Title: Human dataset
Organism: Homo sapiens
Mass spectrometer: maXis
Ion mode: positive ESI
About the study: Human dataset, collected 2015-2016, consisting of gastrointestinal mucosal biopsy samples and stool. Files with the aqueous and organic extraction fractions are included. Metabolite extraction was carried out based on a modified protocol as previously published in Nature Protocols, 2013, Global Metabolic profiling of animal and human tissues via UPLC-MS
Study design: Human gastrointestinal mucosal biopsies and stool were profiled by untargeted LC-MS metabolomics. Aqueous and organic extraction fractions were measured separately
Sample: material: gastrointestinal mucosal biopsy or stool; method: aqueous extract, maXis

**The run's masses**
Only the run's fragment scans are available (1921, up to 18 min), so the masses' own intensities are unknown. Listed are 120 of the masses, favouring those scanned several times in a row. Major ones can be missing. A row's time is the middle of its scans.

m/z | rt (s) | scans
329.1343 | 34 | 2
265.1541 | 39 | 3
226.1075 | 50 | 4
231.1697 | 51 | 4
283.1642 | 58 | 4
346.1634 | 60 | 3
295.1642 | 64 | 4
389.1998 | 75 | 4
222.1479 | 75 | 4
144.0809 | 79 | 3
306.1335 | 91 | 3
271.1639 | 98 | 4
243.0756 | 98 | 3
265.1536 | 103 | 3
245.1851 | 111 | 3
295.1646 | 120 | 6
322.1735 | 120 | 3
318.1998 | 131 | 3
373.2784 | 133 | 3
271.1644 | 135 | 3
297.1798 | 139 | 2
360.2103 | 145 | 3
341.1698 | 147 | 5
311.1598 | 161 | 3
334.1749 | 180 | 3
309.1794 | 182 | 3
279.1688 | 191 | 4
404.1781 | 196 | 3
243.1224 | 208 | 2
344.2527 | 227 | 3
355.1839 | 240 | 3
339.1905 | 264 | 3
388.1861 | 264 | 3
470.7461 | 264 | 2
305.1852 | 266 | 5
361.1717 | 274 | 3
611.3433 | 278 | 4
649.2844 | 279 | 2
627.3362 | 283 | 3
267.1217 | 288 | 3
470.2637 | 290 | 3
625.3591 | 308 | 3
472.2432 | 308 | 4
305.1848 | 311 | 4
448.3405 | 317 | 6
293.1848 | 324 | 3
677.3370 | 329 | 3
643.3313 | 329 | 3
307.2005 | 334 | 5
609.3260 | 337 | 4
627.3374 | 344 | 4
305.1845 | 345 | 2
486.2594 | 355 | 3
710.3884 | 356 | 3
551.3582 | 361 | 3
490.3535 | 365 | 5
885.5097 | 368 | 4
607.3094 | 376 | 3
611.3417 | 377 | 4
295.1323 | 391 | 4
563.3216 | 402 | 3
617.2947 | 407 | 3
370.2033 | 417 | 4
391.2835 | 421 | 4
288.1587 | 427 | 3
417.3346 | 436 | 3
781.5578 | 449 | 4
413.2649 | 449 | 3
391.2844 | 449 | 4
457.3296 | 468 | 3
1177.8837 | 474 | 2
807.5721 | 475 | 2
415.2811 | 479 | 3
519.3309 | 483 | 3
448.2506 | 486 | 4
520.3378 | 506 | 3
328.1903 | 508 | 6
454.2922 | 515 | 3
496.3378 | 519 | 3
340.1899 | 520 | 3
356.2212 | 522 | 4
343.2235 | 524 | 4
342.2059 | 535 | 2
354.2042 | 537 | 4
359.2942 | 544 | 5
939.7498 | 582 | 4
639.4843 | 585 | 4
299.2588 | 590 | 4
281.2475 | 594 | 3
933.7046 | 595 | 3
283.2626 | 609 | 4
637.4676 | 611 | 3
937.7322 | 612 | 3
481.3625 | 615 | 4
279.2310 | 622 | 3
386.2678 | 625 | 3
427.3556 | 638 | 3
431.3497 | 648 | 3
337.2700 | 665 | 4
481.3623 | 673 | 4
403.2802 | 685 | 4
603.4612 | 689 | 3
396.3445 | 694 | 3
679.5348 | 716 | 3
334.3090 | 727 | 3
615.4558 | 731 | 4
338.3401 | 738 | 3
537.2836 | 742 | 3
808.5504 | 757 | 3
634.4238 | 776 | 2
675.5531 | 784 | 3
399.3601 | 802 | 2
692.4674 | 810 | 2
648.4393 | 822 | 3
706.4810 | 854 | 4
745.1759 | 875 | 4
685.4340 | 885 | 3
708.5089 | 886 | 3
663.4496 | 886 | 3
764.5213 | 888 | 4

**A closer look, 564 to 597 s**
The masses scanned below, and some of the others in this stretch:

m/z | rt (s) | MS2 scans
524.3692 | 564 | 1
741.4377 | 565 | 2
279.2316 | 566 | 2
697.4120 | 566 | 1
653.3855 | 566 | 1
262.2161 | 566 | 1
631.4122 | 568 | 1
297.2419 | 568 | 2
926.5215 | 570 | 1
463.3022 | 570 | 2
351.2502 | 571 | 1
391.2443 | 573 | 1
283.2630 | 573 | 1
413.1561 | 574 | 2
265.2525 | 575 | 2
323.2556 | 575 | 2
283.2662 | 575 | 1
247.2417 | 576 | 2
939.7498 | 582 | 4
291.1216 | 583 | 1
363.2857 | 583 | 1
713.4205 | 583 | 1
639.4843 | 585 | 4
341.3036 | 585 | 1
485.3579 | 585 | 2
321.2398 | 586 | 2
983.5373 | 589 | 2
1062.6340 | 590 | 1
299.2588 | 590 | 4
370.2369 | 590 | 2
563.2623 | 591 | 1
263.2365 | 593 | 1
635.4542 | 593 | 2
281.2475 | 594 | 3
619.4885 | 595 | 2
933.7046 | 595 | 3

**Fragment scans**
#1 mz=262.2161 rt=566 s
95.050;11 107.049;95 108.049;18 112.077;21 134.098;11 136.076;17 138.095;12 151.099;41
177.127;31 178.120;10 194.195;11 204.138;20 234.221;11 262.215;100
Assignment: Likely formula C17H27NO ([M+H]+, ion C17H28NO+).
Peak formulas, by exact mass:
  262.215 C17H28NO+ precursor
  234.221 C16H28N+ (CO lost)
  204.138 C13H18NO+ (C4H10 lost)
  177.127 C12H17O+ (C5H11N lost)
  151.099 C9H13NO+•
  136.076 C8H10NO+
  107.049 C7H7O+
  95.050 C6H7O+

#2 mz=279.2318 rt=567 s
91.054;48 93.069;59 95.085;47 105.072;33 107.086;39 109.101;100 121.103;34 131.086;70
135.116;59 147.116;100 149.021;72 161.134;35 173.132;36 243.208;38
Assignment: Composition C18H31O2+; not identified further.

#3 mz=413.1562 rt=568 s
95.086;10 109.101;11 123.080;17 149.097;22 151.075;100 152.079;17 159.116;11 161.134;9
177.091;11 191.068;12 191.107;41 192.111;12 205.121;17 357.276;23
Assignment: Ion formula probably C21H26NaO7+.
Peak formulas, by exact mass:
  205.121 C11H18NaO2+
  191.107 C12H15O2+
  191.068 C9H12NaO3+
  177.091 C11H13O2+
  151.075 C9H11O2+
  149.097 C10H13O+
  123.080 C8H11O+
  109.101 C8H13+
  95.086 C7H11+

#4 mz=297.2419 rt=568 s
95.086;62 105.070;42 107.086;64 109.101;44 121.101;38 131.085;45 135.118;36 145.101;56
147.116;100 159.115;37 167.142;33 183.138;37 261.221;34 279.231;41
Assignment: Composition C18H33O3+; not identified further.
Peak formulas, by exact mass:
  279.231 C18H31O2+ (H2O lost)
  261.221 C18H29O+ (2 H2O lost)
  183.138 C11H19O2+
  167.142 C11H19O+
  147.116 C11H15+
  145.101 C11H13+
  131.085 C10H11+
  121.101 C9H13+
  109.101 C8H13+
  107.086 C8H11+
  105.070 C8H9+
  95.086 C7H11+

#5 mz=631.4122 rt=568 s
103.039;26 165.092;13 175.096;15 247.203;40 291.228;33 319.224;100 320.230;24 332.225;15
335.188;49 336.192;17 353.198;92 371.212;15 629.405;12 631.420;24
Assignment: Fragments with one fitting formula: 103.039 C4H7O3+. No confident formula. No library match.

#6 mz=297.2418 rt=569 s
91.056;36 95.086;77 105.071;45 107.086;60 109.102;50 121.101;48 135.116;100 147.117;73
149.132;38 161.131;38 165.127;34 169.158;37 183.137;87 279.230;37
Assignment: Ion formula probably C18H33O3+.
Peak formulas, by exact mass:
  279.230 C18H31O2+ (H2O lost)
  183.137 C11H19O2+
  169.158 C11H21O+
  165.127 C11H17O+
  149.132 C11H17+
  147.117 C11H15+
  135.116 C10H15+
  121.101 C9H13+
  107.086 C8H11+
  95.086 C7H11+

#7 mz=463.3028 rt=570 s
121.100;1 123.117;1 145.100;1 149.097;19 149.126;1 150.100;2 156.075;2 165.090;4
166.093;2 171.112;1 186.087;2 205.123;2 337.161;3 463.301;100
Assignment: Fragments with one fitting formula: 149.097 C10H13O+, 123.117 C9H15+. No confident formula. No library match.

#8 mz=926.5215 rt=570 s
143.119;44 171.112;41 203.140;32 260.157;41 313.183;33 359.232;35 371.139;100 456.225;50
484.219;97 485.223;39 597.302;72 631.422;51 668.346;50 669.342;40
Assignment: [M+H]+ of C45H82O15P2; a weak lead is CCCCCC=CCC=CCCCCCCCC(=O)OCC(O)COP(=O)(O)OCC(O)COP(=O)(O)OCC(O)COC(=O)CCCCCCCC=CCC=CCCCCC or something close to it. What was isolated is the M+1 isotope of that ion.

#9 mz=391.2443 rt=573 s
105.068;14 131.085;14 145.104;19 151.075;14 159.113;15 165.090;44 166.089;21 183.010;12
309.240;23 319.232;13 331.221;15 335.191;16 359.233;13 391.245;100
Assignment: Ion formula probably C21H36NaO5+. The call may need more than this one scan.

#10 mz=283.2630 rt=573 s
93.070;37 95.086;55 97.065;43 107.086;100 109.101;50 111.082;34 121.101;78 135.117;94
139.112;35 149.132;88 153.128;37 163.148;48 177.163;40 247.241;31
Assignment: Composition C18H35O2+; not identified further. Class: Fatty Acyls.
Peak formulas, by exact mass:
  247.241 C18H31+ (2 H2O lost)
  153.128 C10H17O+
  149.132 C11H17+
  139.112 C9H15O+
  135.117 C10H15+
  121.101 C9H13+
  109.101 C8H13+
  107.086 C8H11+
  97.065 C6H9O+
  95.086 C7H11+
  93.070 C7H9+

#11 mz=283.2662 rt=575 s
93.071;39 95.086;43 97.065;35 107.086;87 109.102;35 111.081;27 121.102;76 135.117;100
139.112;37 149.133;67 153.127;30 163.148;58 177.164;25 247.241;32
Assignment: No confident formula. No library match.

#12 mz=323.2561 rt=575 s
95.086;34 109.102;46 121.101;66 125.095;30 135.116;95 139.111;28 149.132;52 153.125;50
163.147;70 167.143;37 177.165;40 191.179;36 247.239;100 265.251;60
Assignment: Ion formula probably C18H36NaO3+.
Structure candidates for C18H36O3 [M+Na]+, most likely first:
  18-hydroxyoctadecanoic acid, O=C(O)CCCCCCCCCCCCCCCCCO 0.24
  10(S)-Hydroxyoctadecanoic acid, CCCCCCCCC(O)CCCCCCCCC(=O)O 0.11
  9-hydroxy-octadecanoate, CCCCCCCCCC(O)CCCCCCCC(=O)O 0.04
  11-Hydroxystearic acid, CCCCCCCC(O)CCCCCCCCCC(=O)O 0.04
  other 0.57
Peak formulas, by exact mass:
  177.165 C13H21+
  167.143 C11H19O+
  163.147 C12H19+
  153.125 C8H18NaO+
  149.132 C11H17+
  139.111 C9H15O+
  135.116 C10H15+
  125.095 C8H13O+
  121.101 C9H13+
  109.102 C8H13+
  95.086 C7H11+

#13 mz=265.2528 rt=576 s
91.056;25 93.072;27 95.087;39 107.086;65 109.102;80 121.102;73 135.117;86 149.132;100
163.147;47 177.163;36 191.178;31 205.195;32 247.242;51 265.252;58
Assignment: Composition C18H33O+; not identified further.
Peak formulas, by exact mass:
  265.252 C18H33O+ precursor
  247.242 C18H31+ (H2O lost)
  205.195 C15H25+ (C3H8O lost)
  177.163 C13H21+ (C5H12O lost)
  163.147 C12H19+
  149.132 C11H17+
  135.117 C10H15+
  107.086 C8H11+

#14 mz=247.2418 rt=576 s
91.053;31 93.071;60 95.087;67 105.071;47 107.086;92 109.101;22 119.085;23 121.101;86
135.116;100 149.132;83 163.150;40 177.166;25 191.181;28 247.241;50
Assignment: Neutral losses: C4H8 to 191.181. Fragments with one fitting formula: 149.132 C11H17+, 135.116 C10H15+, 121.101 C9H13+, 119.085 C9H11+, 109.101 C8H13+. No confident formula. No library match.

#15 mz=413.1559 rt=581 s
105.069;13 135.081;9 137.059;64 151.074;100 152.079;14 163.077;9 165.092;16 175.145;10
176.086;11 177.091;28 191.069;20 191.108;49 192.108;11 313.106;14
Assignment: Ion formula probably C21H26NaO7+.
Peak formulas, by exact mass:
  191.069 C11H11O3+
  177.091 C11H13O2+
  165.092 C10H13O2+
  151.074 C9H11O2+
  137.059 C8H9O2+
  135.081 C9H11O+
  105.069 C8H9+

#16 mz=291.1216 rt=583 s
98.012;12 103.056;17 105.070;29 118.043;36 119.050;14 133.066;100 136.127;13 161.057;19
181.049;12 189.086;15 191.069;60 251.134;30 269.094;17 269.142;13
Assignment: Likely formula C16H18O5 ([M+H]+, ion C16H19O5+).

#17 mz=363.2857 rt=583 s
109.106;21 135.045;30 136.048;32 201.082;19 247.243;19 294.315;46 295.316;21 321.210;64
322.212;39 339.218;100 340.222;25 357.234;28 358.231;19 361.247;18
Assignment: No confident formula. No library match.

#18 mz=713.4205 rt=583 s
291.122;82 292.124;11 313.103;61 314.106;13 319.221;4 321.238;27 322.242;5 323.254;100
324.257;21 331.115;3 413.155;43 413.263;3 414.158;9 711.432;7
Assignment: Ranked ion formulas (unconfirmed): C36H61N2O12+, score 0.08. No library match.

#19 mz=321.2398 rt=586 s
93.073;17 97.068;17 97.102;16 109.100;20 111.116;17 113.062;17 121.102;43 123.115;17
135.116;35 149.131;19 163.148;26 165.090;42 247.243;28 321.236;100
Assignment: Fragments with one fitting formula: 121.102 C9H13+, 111.116 C8H15+. No confident formula. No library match.

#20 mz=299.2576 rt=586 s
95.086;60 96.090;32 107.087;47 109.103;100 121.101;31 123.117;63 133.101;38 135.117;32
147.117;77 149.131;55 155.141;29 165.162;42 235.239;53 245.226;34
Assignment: Composition C18H35O3+; not identified further. A better scan would help confirm this.

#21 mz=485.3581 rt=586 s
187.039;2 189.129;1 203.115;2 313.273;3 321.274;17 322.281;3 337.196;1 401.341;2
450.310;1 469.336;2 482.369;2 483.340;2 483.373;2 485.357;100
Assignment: No confident formula. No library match.

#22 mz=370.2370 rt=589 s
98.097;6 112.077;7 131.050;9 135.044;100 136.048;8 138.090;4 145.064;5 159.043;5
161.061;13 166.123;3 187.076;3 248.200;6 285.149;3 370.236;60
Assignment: Composition C23H32NO3+; not identified further. Class: Benzodioxoles.
Peak formulas, by exact mass:
  370.236 C23H32NO3+ precursor
  248.200 C16H26NO+
  161.061 C10H9O2+
  145.064 C10H9O+
  135.044 C8H7O2+
  98.097 C6H12N+

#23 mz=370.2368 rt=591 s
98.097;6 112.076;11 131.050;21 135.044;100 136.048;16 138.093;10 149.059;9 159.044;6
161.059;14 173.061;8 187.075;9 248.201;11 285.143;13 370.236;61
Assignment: [M+H]+ of C23H31NO3; best candidate, uncertain: O=C(C=CCCCCCCC=Cc1ccc2c(c1)OCO2)N1CCCCC1. Class: Benzodioxoles.
Structure candidates for C23H31NO3 [M+H]+, most likely first:
  O=C(C=CCCCCCCC=Cc1ccc2c(c1)OCO2)N1CCCCC1 0.55
  other 0.45
Peak formulas, by exact mass:
  370.236 C23H32NO3+ precursor
  248.201 C16H26NO+
  187.075 C12H11O2+
  161.059 C10H9O2+
  159.044 C10H7O2+
  149.059 C9H9O2+
  135.044 C8H7O2+
  131.050 C9H7O+
  112.076 C6H10NO+
  98.097 C6H12N+

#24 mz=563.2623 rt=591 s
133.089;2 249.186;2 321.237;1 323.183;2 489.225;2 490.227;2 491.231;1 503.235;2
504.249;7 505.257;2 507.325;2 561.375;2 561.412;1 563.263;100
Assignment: Ranked ion formulas (unconfirmed): C32H34F3N4O2+, score 0.24. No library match.

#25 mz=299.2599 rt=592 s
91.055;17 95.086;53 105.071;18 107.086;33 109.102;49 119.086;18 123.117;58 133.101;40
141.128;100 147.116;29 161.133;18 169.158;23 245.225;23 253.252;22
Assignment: Fragments with one fitting formula: 141.128 C9H17O+, 123.117 C9H15+, 109.102 C8H13+, 95.086 C7H11+. No confident formula. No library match.

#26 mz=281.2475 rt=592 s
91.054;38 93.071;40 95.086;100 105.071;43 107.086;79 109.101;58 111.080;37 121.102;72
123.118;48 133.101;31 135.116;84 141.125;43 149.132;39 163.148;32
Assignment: Ion formula probably C18H33O2+.
Peak formulas, by exact mass:
  163.148 C12H19+
  149.132 C11H17+
  135.116 C10H15+
  133.101 C10H13+
  111.080 C7H11O+
  109.101 C8H13+
  107.086 C8H11+
  95.086 C7H11+
  91.054 C7H7+

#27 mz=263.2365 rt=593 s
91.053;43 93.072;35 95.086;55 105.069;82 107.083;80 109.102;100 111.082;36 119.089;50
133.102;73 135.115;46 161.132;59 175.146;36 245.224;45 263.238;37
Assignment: Composition C18H31O+; not identified further. Some main peaks are unassigned, so the spectrum may be mixed.

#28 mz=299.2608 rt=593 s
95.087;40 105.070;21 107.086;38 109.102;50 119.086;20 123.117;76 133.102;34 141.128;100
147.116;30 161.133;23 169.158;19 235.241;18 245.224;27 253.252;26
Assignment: No confident formula. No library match.

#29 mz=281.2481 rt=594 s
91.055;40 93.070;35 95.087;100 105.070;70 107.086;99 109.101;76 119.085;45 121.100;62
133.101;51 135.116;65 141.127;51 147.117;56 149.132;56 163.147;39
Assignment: Ion formula probably C18H33O2+.
Peak formulas, by exact mass:
  163.147 C12H19+
  149.132 C11H17+
  147.117 C11H15+
  141.127 C9H17O+
  135.116 C10H15+
  133.101 C10H13+
  121.100 C9H13+
  119.085 C9H11+
  109.101 C8H13+
  107.086 C8H11+
  105.070 C8H9+
  93.070 C7H9+
  91.055 C7H7+

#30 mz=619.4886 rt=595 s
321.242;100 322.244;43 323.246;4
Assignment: Ion formula probably C36H68NaO6+.
Peak formulas, by exact mass:
  321.242 C20H33O3+

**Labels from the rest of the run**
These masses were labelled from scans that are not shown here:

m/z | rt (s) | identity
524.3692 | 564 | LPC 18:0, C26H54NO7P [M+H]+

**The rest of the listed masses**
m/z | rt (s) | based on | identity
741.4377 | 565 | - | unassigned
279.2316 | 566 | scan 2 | probably C18H31O2+
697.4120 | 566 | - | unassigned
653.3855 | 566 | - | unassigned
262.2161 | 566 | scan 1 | probably C17H27NO [M+H]+
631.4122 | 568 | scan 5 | unassigned
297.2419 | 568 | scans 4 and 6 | C18H33O3+
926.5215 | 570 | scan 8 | perhaps an isotope peak of C45H83O15P2+
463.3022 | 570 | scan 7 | unassigned
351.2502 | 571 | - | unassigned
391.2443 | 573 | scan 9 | tentatively C21H36NaO5+
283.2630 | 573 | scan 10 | C18H35O2+
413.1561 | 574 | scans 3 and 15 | tentatively C21H26NaO7+
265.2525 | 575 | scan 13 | C18H33O+
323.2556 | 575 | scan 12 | tentatively C18H36NaO3+
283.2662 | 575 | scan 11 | unassigned
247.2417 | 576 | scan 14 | unassigned
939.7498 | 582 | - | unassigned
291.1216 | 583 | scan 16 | probably C16H18O5 [M+H]+
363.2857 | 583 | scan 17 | unassigned
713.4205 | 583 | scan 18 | unassigned
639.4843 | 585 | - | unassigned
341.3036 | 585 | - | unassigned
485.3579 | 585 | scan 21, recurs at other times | unassigned (perhaps background, or a peak's tail)
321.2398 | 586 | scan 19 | unassigned
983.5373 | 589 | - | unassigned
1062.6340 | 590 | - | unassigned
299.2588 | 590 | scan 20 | probably C18H35O3+
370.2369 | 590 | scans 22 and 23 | tentatively O=C(C=CCCCCCCC=Cc1ccc2c(c1)OCO2)N1CCCCC1, C23H31NO3 [M+H]+
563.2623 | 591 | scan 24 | unassigned
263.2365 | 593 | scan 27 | probably C18H31O+ (the spectrum may be mixed)
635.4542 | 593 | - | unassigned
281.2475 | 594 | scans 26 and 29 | tentatively C18H33O2+
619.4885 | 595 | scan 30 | tentatively C36H68NaO6+
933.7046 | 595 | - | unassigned